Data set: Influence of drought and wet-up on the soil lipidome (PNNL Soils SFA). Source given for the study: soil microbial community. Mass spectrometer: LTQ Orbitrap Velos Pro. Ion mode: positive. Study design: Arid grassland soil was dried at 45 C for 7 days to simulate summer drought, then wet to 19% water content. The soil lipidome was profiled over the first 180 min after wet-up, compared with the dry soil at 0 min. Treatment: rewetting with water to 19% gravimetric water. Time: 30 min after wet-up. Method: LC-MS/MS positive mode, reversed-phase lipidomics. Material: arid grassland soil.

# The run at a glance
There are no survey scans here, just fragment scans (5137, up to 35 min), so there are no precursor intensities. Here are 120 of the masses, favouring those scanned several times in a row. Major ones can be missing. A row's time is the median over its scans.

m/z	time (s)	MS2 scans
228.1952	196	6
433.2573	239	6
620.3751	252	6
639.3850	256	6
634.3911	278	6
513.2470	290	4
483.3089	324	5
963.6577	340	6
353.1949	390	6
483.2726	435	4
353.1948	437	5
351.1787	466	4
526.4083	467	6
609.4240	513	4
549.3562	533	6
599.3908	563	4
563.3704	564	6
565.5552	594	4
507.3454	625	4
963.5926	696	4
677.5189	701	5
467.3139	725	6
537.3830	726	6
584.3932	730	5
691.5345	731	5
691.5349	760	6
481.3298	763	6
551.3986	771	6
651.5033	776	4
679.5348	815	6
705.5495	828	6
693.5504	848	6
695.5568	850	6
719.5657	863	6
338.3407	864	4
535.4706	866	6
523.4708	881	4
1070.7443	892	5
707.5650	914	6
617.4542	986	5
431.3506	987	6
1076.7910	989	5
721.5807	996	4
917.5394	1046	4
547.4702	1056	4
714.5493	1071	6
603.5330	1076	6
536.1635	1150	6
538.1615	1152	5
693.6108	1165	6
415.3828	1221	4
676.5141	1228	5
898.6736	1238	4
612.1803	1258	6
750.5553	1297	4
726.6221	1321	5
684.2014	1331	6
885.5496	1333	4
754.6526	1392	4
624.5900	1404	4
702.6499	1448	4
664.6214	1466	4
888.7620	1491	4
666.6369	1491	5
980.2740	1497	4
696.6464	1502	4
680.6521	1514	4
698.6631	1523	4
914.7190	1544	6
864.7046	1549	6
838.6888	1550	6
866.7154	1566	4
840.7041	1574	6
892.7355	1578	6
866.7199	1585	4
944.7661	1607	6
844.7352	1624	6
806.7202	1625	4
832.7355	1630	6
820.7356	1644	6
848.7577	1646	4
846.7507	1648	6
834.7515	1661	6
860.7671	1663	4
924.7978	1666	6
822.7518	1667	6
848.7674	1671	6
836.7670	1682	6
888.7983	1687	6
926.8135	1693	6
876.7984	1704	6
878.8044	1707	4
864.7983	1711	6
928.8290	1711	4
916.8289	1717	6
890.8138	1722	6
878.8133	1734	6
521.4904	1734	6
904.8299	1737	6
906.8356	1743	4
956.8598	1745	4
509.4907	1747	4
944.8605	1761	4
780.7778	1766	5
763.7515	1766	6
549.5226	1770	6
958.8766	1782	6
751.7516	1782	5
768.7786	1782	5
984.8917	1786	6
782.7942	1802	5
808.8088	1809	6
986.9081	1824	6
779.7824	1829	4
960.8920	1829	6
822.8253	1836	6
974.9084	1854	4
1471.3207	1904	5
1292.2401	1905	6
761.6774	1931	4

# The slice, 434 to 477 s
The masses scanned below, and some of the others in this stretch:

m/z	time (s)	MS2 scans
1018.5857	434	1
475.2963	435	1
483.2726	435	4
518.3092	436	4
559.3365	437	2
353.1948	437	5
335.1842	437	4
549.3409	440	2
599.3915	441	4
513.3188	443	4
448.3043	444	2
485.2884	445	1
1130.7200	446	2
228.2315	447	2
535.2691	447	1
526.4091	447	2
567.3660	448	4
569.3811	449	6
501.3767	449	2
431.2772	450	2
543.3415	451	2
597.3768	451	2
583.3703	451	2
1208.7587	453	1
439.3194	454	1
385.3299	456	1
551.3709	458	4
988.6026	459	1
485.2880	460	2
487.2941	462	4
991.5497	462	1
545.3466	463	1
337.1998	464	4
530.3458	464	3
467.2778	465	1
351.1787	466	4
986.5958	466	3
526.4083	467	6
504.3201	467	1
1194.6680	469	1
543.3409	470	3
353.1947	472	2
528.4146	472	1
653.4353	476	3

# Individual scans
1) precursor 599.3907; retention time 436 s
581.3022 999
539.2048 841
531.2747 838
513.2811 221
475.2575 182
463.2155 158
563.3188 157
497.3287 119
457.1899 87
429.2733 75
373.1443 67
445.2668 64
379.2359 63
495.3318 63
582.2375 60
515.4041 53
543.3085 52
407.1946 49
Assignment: Ion formula probably C36H55O7+. A better scan would help confirm this. Much of the strong signal is not assigned to this ion.

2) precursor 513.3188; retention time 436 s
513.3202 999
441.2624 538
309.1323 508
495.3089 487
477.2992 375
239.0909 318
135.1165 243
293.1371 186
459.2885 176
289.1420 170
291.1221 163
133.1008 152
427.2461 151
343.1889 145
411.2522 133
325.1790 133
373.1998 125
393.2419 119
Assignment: Ion formula probably C31H45O6+.
Fragment ions:
  513.3202: C31H45O6+ (precursor)
  495.3089: C31H43O5+ (H2O lost)
  477.2992: C31H41O4+ (2 H2O lost)
  459.2885: C31H39O3+ (3 H2O lost)
  441.2624: C27H37O5+ (C4H8O lost)
  427.2461: C26H35O5+ (C5H10O lost)
  411.2522: C26H35O4+ (C5H10O2 lost)
  393.2419: C26H33O3+ (C5H12O3 lost)
  373.1998: C22H29O5+ (C9H16O lost)
  343.1889: C21H27O4+ (C10H18O2 lost)
  325.1790: C21H25O3+ (C10H20O3 lost)
  309.1323: C16H21O6+
  293.1371: C16H21O5+
  291.1221: C16H19O5+
  289.1420: C17H21O4+
  239.0909: C12H15O5+
  135.1165: C10H15+
  133.1008: C10H13+

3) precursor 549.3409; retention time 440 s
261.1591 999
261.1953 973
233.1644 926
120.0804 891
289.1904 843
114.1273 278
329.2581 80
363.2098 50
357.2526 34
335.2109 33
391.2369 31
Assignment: Ion C32H45N4O4+, likely [M+H]+ of C32H44N4O4; structure open. Class: Carboxylic acids and derivatives.
Fragment ions:
  329.2581: C21H33N2O+
  289.1904: C17H25N2O2+
  261.1953: C16H25N2O+
  261.1591: C15H21N2O2+
  233.1644: C14H21N2O+
  120.0804: C8H10N+
  114.1273: C7H16N+

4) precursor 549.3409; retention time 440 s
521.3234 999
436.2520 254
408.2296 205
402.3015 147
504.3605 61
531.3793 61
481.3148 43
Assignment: Tentatively CC(C)C(C)NC(=O)N(C)CC1OCc2ccccc2-c2c(n(C)c3ccccc23)C(=O)N(C(C)CO)CC1C (C32H44N4O4, [M+H]+).
Possible structures for C32H44N4O4 [M+H]+ (probability):
  CC(C)C(C)NC(=O)N(C)CC1OCc2ccccc2-c2c(n(C)c3ccccc23)C(=O)N(C(C)CO)CC1C: 0.54
  not listed: 0.46
Fragment ions:
  521.3234: C31H43N3O4+•
  481.3148: C28H41N4O3+ (C4H4O lost)
  408.2296: C29H30NO+
  402.3015: C28H38N2+•

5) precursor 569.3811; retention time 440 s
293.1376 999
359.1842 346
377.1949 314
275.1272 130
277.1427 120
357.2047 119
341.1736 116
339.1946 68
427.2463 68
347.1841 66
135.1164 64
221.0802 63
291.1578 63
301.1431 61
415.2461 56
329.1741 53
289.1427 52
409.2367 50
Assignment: Ion C35H53O6+, likely [M+H]+ of C35H52O6; structure open.
Fragment ions:
  427.2463: C26H35O5+ (C9H18O lost)
  415.2461: C25H35O5+ (C10H18O lost)
  409.2367: C26H33O4+ (C9H20O2 lost)
  377.1949: C21H29O6+ (C14H24 lost)
  359.1842: C21H27O5+
  357.2047: C22H29O4+
  347.1841: C20H27O5+
  341.1736: C21H25O4+
  339.1946: C22H27O3+
  329.1741: C20H25O4+
  301.1431: C18H21O4+
  293.1376: C16H21O5+
  291.1578: C17H23O4+
  289.1427: C17H21O4+
  277.1427: C16H21O4+
  275.1272: C16H19O4+
  221.0802: C12H13O4+
  135.1164: C10H15+

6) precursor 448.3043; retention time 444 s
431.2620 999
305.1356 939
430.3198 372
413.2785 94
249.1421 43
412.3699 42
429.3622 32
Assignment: Ion formula C26H42NO5+; adduct and structure open. A better scan would help confirm this. Much of the strong signal is not assigned to this ion.

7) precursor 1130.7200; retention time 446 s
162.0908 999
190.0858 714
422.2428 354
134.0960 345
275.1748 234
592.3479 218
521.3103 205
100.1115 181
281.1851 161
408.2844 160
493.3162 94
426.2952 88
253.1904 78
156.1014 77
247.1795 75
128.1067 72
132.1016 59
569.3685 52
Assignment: Small ions: 156.1014 C8H14NO2+, 134.0960 C9H12N+, 132.1016 C6H14NO2+, 128.1067 C7H14NO+, 100.1115 C6H14N+. Formula: undetermined. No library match.

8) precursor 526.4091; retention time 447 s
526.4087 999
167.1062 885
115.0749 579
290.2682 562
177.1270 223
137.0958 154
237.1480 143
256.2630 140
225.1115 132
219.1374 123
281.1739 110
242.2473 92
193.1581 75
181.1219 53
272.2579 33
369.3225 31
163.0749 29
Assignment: Ion formula probably C30H56NO6+.
Fragment ions:
  526.4087: C30H56NO6+ (precursor)
  290.2682: C16H36NO3+
  281.1739: C16H25O4+
  256.2630: C16H34NO+
  242.2473: C15H32NO+
  237.1480: C14H21O3+
  225.1115: C12H17O4+
  219.1374: C14H19O2+
  193.1581: C13H21O+
  181.1219: C11H17O2+
  177.1270: C12H17O+
  167.1062: C10H15O2+
  137.0958: C9H13O+
  115.0749: C6H11O2+

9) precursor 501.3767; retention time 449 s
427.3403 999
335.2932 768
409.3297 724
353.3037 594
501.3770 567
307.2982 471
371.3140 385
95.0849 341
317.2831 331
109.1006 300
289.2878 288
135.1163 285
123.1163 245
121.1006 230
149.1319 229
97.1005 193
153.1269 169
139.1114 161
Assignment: Ion C28H53O7+; neutral C28H52O7, RDBE 3; structure open.
Fragment ions:
  501.3770: C28H53O7+ (precursor)
  427.3403: C25H47O5+ (C3H6O2 lost)
  409.3297: C25H45O4+ (C3H8O3 lost)
  371.3140: C22H43O4+ (C6H10O3 lost)
  353.3037: C22H41O3+ (C6H12O4 lost)
  335.2932: C22H39O2+ (C6H14O5 lost)
  307.2982: C21H39O+ (C7H14O6 lost)
  289.2878: C21H37+
  153.1269: C10H17O+
  149.1319: C11H17+
  139.1114: C9H15O+
  135.1163: C10H15+
  123.1163: C9H15+
  121.1006: C9H13+
  109.1006: C8H13+
  97.1005: C7H13+
  95.0849: C7H11+

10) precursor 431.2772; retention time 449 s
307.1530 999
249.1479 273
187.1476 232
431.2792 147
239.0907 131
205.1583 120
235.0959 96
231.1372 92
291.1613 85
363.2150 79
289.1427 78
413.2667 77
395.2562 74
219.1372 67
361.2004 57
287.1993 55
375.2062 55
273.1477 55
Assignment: Ion formula C26H39O5+; adduct and structure open.
Fragment ions:
  431.2792: C26H39O5+ (precursor)
  413.2667: C26H37O4+ (H2O lost)
  395.2562: C26H35O3+ (2 H2O lost)
  363.2150: C21H31O5+ (C5H8 lost)
  361.2004: C21H29O5+ (C5H10 lost)
  307.1530: C17H23O5+ (C9H16 lost)
  289.1427: C17H21O4+ (C9H18O lost)
  287.1993: C19H27O2+ (C7H12O3 lost)
  273.1477: C17H21O3+ (C9H18O2 lost)
  249.1479: C15H21O3+ (C11H18O2 lost)
  239.0907: C12H15O5+ (C14H24 lost)
  235.0959: C13H15O4+ (C13H24O lost)
  231.1372: C15H19O2+
  219.1372: C14H19O2+
  205.1583: C14H21O+
  187.1476: C14H19+

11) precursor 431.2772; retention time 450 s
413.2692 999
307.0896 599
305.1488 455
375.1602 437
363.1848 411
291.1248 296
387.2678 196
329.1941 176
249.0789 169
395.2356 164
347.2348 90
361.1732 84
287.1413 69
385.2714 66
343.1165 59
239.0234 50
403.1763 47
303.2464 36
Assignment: Ion formula probably C26H39O5+. Much of the strong signal is not assigned to this ion.

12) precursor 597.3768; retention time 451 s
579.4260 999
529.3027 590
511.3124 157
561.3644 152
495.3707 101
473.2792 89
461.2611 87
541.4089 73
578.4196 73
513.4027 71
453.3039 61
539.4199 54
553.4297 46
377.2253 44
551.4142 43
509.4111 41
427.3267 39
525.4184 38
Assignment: Ion formula C36H53O7+; adduct and structure open. A better scan would help confirm this. Much of the strong signal is not assigned to this ion.

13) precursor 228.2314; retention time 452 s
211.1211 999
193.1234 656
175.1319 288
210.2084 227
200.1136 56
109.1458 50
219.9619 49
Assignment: Ion formula probably C14H30NO+. A better scan would help confirm this. Much of the strong signal is not assigned to this ion.

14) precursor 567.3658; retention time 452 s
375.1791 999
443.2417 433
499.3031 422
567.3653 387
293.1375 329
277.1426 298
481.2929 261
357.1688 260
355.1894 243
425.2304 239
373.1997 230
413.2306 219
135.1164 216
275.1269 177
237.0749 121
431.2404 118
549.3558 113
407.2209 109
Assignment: Ion formula C35H51O6+; adduct and structure open.
Fragment ions:
  567.3653: C35H51O6+ (precursor)
  549.3558: C35H49O5+ (H2O lost)
  499.3031: C30H43O6+ (C5H8 lost)
  481.2929: C30H41O5+ (C5H10O lost)
  443.2417: C26H35O6+ (C9H16 lost)
  431.2404: C25H35O6+ (C10H16 lost)
  425.2304: C26H33O5+ (C9H18O lost)
  413.2306: C25H33O5+ (C10H18O lost)
  407.2209: C26H31O4+ (C9H20O2 lost)
  375.1791: C21H27O6+ (C14H24 lost)
  373.1997: C22H29O5+ (C13H22O lost)
  357.1688: C21H25O5+
  355.1894: C22H27O4+
  293.1375: C16H21O5+
  277.1426: C16H21O4+
  275.1269: C16H19O4+
  237.0749: C12H13O5+
  135.1164: C10H15+

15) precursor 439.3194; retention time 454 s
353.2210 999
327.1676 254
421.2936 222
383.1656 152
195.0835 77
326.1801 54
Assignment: Ion formula C29H43O3+; adduct and structure open. A better scan would help confirm this. Much of the strong signal is not assigned to this ion.

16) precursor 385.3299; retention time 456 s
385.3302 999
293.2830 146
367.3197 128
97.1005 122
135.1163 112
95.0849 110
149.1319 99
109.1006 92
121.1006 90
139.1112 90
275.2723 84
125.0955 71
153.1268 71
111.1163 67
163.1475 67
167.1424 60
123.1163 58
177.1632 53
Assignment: A weak lead: MG 20:1, C23H44O4, [M+H]+.
Fragment ions:
  385.3302: C23H45O4+ (precursor)
  367.3197: C23H43O3+ (H2O lost)
  293.2830: C20H37O+ (C3H8O3 lost)
  275.2723: C20H35+
  177.1632: C13H21+
  167.1424: C11H19O+
  163.1475: C12H19+
  153.1268: C10H17O+
  149.1319: C11H17+
  139.1112: C9H15O+
  135.1163: C10H15+
  125.0955: C8H13O+
  123.1163: C9H15+
  121.1006: C9H13+
  111.1163: C8H15+
  109.1006: C8H13+
  97.1005: C7H13+
  95.0849: C7H11+

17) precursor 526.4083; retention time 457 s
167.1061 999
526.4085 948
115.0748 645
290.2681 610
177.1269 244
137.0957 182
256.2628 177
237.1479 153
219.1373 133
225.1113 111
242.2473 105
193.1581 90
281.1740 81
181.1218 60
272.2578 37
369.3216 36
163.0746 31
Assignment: Ion formula probably C30H56NO6+.
Fragment ions:
  526.4085: C30H56NO6+ (precursor)
  290.2681: C16H36NO3+
  281.1740: C16H25O4+
  256.2628: C16H34NO+
  242.2473: C15H32NO+
  237.1479: C14H21O3+
  225.1113: C12H17O4+
  219.1373: C14H19O2+
  193.1581: C13H21O+
  181.1218: C11H17O2+
  177.1269: C12H17O+
  167.1061: C10H15O2+
  137.0957: C9H13O+
  115.0748: C6H11O2+

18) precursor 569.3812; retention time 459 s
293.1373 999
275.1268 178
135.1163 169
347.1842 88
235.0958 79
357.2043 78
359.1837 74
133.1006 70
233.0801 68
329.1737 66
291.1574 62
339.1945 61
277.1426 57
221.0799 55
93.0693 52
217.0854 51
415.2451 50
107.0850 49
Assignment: Ion C35H53O6+, likely [M+H]+ of C35H52O6; structure open.
Fragment ions:
  415.2451: C25H35O5+ (C10H18O lost)
  359.1837: C21H27O5+
  357.2043: C22H29O4+
  347.1842: C20H27O5+
  339.1945: C22H27O3+
  329.1737: C20H25O4+
  293.1373: C16H21O5+
  291.1574: C17H23O4+
  277.1426: C16H21O4+
  275.1268: C16H19O4+
  235.0958: C13H15O4+
  233.0801: C13H13O4+
  221.0799: C12H13O4+
  217.0854: C13H13O3+
  135.1163: C10H15+
  133.1006: C10H13+
  107.0850: C8H11+
  93.0693: C7H9+

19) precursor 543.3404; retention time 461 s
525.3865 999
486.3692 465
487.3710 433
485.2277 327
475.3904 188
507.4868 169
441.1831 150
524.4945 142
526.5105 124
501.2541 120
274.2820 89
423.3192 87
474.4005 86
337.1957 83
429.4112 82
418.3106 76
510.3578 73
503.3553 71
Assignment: Ion formula probably C31H47N2O6+. A better scan would help confirm this. Much of the strong signal is not assigned to this ion.

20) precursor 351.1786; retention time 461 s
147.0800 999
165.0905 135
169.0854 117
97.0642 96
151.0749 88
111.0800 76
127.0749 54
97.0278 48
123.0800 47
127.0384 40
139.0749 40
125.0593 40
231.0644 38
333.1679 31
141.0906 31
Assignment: Ion formula C19H27O6+; adduct and structure open.
Fragment ions:
  169.0854: C9H13O3+ (C10H14O3 lost)
  165.0905: C10H13O2+ (C9H14O4 lost)
  151.0749: C9H11O2+
  147.0800: C10H11O+
  139.0749: C8H11O2+
  127.0749: C7H11O2+
  127.0384: C6H7O3+
  123.0800: C8H11O+
  111.0800: C7H11O+
  97.0642: C6H9O+
  97.0278: C5H5O2+

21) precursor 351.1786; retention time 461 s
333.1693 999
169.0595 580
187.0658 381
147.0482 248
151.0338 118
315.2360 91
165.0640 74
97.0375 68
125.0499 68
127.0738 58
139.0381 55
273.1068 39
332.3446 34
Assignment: Ion formula C19H27O6+; adduct and structure open. A better scan would help confirm this. Much of the strong signal is not assigned to this ion.

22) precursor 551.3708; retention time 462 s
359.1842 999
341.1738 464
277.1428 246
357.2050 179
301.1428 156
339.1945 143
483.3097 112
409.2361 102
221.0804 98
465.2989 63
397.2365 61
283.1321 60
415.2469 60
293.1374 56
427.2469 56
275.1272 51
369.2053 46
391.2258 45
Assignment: Ion C35H51O5+, likely [M+H]+ of C35H50O5; structure open. Class: Prenol lipids.
Fragment ions:
  483.3097: C30H43O5+ (C5H8 lost)
  465.2989: C30H41O4+ (C5H10O lost)
  427.2469: C26H35O5+ (C9H16 lost)
  415.2469: C25H35O5+ (C10H16 lost)
  409.2361: C26H33O4+ (C9H18O lost)
  397.2365: C25H33O4+ (C10H18O lost)
  391.2258: C26H31O3+ (C9H20O2 lost)
  369.2053: C23H29O4+ (C12H22O lost)
  359.1842: C21H27O5+ (C14H24 lost)
  357.2050: C22H29O4+ (C13H22O lost)
  341.1738: C21H25O4+
  339.1945: C22H27O3+
  301.1428: C18H21O4+
  293.1374: C16H21O5+
  283.1321: C18H19O3+
  277.1428: C16H21O4+
  275.1272: C16H19O4+
  221.0804: C12H13O4+

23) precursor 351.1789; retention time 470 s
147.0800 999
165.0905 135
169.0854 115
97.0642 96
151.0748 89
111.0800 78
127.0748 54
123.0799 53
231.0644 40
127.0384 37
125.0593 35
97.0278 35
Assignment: Ion formula C19H27O6+; adduct and structure open.
Fragment ions:
  169.0854: C9H13O3+ (C10H14O3 lost)
  165.0905: C10H13O2+ (C9H14O4 lost)
  151.0748: C9H11O2+
  147.0800: C10H11O+
  127.0748: C7H11O2+
  123.0799: C8H11O+
  111.0800: C7H11O+
  97.0642: C6H9O+

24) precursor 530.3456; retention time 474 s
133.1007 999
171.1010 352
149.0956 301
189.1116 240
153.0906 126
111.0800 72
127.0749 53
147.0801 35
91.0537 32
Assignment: Ion C31H48NO6+, likely [M+NH4]+ of C31H44O6; structure open.
Fragment ions:
  189.1116: C9H17O4+
  171.1010: C9H15O3+
  153.0906: C9H13O2+
  149.0956: C10H13O+
  133.1007: C10H13+
  127.0749: C7H11O2+
  111.0800: C7H11O+

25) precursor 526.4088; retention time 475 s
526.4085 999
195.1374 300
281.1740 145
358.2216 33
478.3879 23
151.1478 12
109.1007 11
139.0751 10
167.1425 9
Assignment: Ion formula probably C30H56NO6+.
Fragment ions:
  526.4085: C30H56NO6+ (precursor)
  478.3879: C29H52NO4+ (CH4O2 lost)
  358.2216: C18H32NO6+ (C12H24 lost)
  281.1740: C16H25O4+
  195.1374: C12H19O2+

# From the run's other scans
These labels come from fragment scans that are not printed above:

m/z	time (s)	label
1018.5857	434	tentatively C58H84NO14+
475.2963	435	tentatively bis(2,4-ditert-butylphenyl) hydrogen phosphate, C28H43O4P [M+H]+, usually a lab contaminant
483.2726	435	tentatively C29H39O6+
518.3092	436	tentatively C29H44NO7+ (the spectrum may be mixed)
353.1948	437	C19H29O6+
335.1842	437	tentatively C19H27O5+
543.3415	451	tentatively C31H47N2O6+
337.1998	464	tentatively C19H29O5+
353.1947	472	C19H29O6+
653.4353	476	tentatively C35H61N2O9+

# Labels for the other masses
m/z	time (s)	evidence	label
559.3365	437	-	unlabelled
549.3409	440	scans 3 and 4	tentatively CC(C)C(C)NC(=O)N(C)CC1OCc2ccccc2-c2c(n(C)c3ccccc23)C(=O)N(C(C)CO)CC1C, C32H44N4O4 [M+H]+
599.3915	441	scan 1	tentatively C36H55O7+ (the spectrum may be mixed)
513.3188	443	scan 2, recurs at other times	tentatively C31H45O6+ (perhaps background, or a peak's tail)
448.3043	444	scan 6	probably C26H42NO5+ (the spectrum may be mixed)
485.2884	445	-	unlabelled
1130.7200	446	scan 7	unlabelled
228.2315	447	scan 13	tentatively C14H30NO+ (the spectrum may be mixed)
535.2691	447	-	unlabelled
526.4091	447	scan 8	tentatively C30H56NO6+
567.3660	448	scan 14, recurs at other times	C35H51O6+ (perhaps background, or a peak's tail)
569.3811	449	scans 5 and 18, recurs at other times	probably C35H52O6 [M+H]+ (perhaps background, or a peak's tail)
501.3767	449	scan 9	C28H53O7+
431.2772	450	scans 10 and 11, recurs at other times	C26H39O5+ (perhaps background, or a peak's tail)
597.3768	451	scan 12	probably C36H53O7+ (the spectrum may be mixed)
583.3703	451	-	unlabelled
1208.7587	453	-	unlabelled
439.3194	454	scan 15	probably C29H43O3+ (the spectrum may be mixed)
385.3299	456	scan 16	tentatively MG 20:1, C23H44O4 [M+H]+
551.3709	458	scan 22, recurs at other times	probably C35H50O5 [M+H]+ (perhaps background, or a peak's tail)
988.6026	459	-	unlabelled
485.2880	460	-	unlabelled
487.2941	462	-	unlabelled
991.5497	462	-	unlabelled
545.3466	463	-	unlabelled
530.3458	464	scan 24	probably C31H44O6 [M+NH4]+
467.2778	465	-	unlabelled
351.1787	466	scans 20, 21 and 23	C19H27O6+
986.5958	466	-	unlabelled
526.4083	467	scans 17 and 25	tentatively C30H56NO6+
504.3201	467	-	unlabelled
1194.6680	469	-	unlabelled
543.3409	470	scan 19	tentatively C31H47N2O6+ (the spectrum may be mixed)
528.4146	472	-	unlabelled